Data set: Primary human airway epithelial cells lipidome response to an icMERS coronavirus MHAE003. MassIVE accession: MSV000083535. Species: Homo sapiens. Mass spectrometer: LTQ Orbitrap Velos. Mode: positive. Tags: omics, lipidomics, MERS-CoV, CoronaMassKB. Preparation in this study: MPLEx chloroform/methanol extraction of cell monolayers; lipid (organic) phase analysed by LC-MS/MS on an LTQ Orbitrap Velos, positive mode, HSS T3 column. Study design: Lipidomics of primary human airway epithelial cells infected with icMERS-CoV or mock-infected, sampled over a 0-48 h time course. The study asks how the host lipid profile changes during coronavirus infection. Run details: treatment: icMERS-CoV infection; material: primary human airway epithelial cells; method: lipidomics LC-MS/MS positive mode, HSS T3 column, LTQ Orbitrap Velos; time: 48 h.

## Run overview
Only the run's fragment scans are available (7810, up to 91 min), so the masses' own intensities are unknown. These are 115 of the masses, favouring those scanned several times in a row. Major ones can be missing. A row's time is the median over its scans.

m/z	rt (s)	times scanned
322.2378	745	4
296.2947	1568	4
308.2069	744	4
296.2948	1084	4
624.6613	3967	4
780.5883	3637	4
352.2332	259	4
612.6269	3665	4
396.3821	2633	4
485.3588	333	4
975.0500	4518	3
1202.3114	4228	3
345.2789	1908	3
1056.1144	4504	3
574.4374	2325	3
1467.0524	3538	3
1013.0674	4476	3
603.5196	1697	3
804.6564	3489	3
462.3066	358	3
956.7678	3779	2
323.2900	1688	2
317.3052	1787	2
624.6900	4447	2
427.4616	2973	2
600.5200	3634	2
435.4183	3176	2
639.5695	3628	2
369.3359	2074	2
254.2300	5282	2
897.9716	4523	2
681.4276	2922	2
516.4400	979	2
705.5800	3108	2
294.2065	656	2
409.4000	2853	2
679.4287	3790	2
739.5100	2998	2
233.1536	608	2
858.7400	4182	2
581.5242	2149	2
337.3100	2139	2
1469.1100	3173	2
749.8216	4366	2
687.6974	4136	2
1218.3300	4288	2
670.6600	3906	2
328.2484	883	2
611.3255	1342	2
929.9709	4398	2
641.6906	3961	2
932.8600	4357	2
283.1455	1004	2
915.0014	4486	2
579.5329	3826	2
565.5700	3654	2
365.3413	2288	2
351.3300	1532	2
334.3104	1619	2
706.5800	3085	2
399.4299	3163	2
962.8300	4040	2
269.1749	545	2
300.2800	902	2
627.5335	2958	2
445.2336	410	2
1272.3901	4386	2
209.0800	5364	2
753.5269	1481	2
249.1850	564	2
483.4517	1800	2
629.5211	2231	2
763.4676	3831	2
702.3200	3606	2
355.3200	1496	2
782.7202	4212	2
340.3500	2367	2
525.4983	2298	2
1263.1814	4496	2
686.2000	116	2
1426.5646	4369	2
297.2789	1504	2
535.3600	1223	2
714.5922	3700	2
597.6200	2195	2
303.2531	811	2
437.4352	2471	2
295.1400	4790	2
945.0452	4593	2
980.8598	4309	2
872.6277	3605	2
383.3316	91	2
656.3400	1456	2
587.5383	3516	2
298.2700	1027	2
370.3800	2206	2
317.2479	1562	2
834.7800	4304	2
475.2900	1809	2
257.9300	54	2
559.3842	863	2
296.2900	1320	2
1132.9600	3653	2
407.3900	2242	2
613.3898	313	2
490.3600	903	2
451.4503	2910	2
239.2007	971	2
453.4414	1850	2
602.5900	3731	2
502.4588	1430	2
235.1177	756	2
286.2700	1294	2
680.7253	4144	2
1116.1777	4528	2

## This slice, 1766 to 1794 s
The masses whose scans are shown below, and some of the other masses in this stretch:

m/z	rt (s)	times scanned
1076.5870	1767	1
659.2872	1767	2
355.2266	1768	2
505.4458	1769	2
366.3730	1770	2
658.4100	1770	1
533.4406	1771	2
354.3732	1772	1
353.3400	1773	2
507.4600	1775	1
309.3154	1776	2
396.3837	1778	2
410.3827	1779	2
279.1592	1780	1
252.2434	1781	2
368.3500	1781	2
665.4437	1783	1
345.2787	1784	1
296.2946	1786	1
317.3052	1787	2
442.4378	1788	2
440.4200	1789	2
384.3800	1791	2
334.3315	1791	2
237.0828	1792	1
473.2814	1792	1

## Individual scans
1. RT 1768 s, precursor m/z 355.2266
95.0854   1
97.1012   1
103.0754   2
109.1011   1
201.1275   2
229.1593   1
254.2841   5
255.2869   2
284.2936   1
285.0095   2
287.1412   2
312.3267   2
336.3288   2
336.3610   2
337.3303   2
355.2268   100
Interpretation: Small ions: 109.1011 C8H13+, 97.1012 C7H13+, 95.0854 C7H11+. No formula scored well. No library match.

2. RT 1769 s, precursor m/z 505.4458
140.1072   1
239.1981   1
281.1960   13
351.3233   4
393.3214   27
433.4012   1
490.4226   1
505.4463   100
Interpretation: Tentative formulas, best first: C29H61O6+, score 0.54. If right, neutral C29H60O6, [M+H]+. If C29H61O6+: assigned product ions: 393.3214 C21H45O6+, 281.1960 C13H29O6+. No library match.

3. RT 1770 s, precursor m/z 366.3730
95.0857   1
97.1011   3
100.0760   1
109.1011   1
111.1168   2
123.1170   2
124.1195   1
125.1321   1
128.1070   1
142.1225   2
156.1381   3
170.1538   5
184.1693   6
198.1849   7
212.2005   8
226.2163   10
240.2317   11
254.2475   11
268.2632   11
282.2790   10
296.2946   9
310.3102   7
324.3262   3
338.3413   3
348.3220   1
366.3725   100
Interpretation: Likely formula C24H47NO ([M+H]+, ion C24H48NO+). Estimated probability 0.98.
Annotated peaks: 95.0857 = C7H11+; 97.1011 = C7H13+; 100.0760 = C5H10NO+; 109.1011 = C8H13+; 111.1168 = C8H15+; 123.1170 = C9H15+; 125.1321 = C9H17+; 128.1070 = C7H14NO+; 142.1225 = C8H16NO+; 156.1381 = C9H18NO+; 170.1538 = C10H20NO+; 184.1693 = C11H22NO+; 198.1849 = C12H24NO+; 212.2005 = C13H26NO+; 226.2163 = C14H28NO+; 240.2317 = C15H30NO+; 254.2475 = C16H32NO+; 268.2632 = C17H34NO+ loss of C7H14; 282.2790 = C18H36NO+ loss of C6H12; 296.2946 = C19H38NO+ loss of C5H10; 310.3102 = C20H40NO+ loss of C4H8; 324.3262 = C21H42NO+ loss of C3H6; 338.3413 = C22H44NO+ loss of C2H4; 366.3725 = precursor

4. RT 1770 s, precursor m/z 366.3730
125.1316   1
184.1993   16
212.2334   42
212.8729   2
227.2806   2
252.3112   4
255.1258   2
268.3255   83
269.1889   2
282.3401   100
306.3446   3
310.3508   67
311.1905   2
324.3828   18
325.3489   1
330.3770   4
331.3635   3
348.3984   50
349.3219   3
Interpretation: The ion is C24H48NO+. A better scan would help confirm this. Some main peaks are unassigned, so the spectrum may be mixed.

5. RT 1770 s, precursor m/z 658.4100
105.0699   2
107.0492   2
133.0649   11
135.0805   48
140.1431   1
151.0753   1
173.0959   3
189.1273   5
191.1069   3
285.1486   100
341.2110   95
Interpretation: Likely formula C41H52O6 ([M+NH4]+, ion C41H56NO6+). Estimated probability 0.87.
Possible structures for C41H52O6 [M+NH4]+ (probability): CC(C)(C)c1ccc(OCC(O)COc2ccc(C(C)(C)c3ccc(OCC(O)COc4ccc(C(C)(C)C)cc4)cc3)cc2)cc1 (in silico), p=0.22; none of these, p=0.78
Annotated peaks: 133.0649 = C9H9O+; 135.0805 = C9H11O+; 189.1273 = C13H17O+; 285.1486 = C18H21O3+; 341.2110 = C22H29O3+

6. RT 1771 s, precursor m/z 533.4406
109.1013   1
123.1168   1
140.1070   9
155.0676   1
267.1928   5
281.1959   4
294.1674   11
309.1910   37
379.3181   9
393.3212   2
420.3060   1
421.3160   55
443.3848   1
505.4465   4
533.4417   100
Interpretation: Tentative formulas, best first: C31H57N4O3+, score 0.41. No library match.

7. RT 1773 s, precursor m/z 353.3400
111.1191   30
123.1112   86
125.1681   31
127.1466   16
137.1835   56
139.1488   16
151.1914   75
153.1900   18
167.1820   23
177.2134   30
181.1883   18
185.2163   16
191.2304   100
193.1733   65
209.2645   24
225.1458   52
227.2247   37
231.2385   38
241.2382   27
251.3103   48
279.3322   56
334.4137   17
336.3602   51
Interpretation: The ion is C23H45O2+. A better scan would help confirm this. Some main peaks are unassigned, so the spectrum may be mixed.

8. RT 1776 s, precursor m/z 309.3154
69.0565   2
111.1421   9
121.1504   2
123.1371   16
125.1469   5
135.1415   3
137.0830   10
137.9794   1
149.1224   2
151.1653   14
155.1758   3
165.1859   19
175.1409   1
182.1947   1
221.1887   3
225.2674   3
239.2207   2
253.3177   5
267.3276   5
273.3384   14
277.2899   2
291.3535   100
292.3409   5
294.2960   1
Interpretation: The ion is C21H41O+. A better scan would help confirm this. Some main peaks are unassigned, so the spectrum may be mixed.

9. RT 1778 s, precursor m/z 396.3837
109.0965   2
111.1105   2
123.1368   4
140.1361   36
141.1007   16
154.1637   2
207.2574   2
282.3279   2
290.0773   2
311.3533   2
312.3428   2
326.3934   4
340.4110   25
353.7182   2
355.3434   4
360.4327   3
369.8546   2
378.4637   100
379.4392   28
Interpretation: The ion is C25H50NO2+. A better scan would help confirm this.

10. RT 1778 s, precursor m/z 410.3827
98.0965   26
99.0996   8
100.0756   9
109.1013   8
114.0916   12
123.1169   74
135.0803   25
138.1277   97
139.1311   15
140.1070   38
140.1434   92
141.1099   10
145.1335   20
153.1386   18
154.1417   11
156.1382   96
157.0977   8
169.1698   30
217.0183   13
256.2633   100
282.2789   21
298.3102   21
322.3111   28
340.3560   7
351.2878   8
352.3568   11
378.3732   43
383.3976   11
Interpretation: Small ions: 169.1698 C10H21N2+, 153.1386 C9H17N2+, 140.1434 C9H18N+, 138.1277 C9H16N+, 123.1169 C9H15+, 109.1013 C8H13+, 98.0965 C6H12N+. No formula scored well. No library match.

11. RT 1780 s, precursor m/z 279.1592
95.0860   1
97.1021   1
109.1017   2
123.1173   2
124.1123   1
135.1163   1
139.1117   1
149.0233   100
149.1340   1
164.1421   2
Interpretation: [M+H]+ of C16H22O4; a weak lead is Dibutyl phthalate, CCCCOC(=O)c1ccccc1C(=O)OCCCC or something close to it. Estimated probability 0.52.
Annotated peaks: 149.0233 = C8H5O3+

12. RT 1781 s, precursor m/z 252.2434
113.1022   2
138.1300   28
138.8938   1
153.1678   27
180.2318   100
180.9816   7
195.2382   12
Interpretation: The ion is C15H30N3+. A better scan would help confirm this. Some main peaks are unassigned, so the spectrum may be mixed.

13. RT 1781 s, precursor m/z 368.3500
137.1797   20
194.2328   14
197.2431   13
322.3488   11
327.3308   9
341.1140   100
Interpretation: Tentative composition C23H46NO2+. A better scan would help confirm this. Some main peaks are unassigned, so the spectrum may be mixed.

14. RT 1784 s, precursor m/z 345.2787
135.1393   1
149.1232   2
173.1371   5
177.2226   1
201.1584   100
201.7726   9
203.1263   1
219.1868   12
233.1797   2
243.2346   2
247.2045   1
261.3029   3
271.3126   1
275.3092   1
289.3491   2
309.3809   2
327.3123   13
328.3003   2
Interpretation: Tentative composition C23H37O2+. A better scan would help confirm this. Some main peaks are unassigned, so the spectrum may be mixed.

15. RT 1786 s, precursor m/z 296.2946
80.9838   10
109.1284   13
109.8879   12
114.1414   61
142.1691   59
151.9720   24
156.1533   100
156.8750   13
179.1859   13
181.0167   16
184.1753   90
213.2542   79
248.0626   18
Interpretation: Tentative composition C19H38NO+. A better scan would help confirm this. Some main peaks are unassigned, so the spectrum may be mixed.

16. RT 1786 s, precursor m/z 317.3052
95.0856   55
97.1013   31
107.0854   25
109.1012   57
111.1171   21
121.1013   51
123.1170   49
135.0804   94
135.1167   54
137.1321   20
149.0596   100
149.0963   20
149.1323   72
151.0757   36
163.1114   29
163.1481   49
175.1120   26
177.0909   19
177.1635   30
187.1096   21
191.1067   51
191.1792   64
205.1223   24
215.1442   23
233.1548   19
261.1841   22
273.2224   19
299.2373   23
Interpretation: Tentative composition C19H41O3+. A better scan would help confirm this.

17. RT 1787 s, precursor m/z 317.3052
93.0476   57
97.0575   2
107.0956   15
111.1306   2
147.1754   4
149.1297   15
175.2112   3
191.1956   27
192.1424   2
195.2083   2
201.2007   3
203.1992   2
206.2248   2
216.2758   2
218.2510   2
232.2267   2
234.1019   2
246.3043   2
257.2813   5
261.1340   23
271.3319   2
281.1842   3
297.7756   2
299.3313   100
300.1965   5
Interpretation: Tentative composition C19H41O3+. A better scan would help confirm this.

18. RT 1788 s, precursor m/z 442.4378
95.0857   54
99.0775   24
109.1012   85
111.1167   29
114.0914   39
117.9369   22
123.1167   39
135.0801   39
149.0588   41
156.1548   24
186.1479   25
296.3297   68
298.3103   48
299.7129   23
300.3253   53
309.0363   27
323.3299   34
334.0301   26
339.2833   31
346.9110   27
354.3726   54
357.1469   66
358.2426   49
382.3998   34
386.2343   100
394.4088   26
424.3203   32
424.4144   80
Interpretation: Small ions: 123.1167 C9H15+, 111.1167 C8H15+, 109.1012 C8H13+, 95.0857 C7H11+. No formula scored well. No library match.

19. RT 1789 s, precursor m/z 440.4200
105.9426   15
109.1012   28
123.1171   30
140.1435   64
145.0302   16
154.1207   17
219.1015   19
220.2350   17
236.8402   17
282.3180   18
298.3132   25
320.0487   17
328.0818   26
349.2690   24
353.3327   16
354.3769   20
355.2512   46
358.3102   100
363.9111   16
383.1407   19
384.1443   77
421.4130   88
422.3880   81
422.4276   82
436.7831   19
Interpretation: Small ions: 140.1435 C9H18N+, 123.1171 C9H15+, 109.1012 C8H13+. No formula scored well. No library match.

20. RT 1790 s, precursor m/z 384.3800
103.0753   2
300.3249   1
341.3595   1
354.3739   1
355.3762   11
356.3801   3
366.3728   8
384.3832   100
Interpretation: Tentative composition C24H50NO2+.

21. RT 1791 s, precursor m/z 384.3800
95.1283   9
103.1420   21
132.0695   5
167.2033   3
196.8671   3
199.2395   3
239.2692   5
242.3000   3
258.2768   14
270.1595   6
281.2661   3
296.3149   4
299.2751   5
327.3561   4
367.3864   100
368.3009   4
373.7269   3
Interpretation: Tentative composition C24H50NO2+. A better scan would help confirm this. Some main peaks are unassigned, so the spectrum may be mixed.

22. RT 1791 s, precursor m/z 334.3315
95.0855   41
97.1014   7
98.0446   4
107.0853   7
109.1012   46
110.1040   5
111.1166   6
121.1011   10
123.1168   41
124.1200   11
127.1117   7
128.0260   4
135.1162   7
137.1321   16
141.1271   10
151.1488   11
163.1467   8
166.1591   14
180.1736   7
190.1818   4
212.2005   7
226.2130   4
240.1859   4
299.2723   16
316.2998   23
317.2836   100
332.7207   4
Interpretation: Small ions: 123.1168 C9H15+, 121.1011 C9H13+, 111.1166 C8H15+, 109.1012 C8H13+, 107.0853 C8H11+, 97.1014 C7H13+, 95.0855 C7H11+. No formula scored well. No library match.

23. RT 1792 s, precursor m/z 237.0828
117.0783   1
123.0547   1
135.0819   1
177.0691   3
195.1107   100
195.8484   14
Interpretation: Reads as inorganic or metal-containing ion. A better scan would help confirm this. Estimated probability 0.91.

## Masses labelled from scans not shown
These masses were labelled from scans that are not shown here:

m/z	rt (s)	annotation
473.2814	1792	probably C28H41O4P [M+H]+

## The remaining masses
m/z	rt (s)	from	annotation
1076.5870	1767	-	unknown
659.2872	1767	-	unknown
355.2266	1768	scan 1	unknown
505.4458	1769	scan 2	unknown
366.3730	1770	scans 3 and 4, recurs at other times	probably C24H47NO [M+H]+ (perhaps background, or a peak's tail)
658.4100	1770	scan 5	probably C41H52O6 [M+NH4]+
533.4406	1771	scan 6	unknown
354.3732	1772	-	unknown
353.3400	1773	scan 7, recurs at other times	probably C23H45O2+ (the spectrum may be mixed) (perhaps background, or a peak's tail)
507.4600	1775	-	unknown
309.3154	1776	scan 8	probably C21H41O+ (the spectrum may be mixed)
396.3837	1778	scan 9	probably C25H50NO2+
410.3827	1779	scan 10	unknown
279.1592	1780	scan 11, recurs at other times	tentatively Dibutyl phthalate or an isomer, C16H22O4 [M+H]+, usually a lab contaminant (perhaps background, or a peak's tail)
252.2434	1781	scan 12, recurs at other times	probably C15H30N3+ (the spectrum may be mixed) (perhaps background, or a peak's tail)
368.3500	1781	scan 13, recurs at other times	tentatively C23H46NO2+ (the spectrum may be mixed) (perhaps background, or a peak's tail)
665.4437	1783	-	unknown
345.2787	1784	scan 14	tentatively C23H37O2+ (the spectrum may be mixed)
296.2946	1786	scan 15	tentatively C19H38NO+ (the spectrum may be mixed)
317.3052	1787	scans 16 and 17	tentatively C19H41O3+
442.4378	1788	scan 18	unknown
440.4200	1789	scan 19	unknown
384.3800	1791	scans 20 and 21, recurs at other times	tentatively C24H50NO2+ (perhaps background, or a peak's tail)
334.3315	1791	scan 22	unknown
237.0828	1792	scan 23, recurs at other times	probably an inorganic or metal-containing ion (perhaps background, or a peak's tail)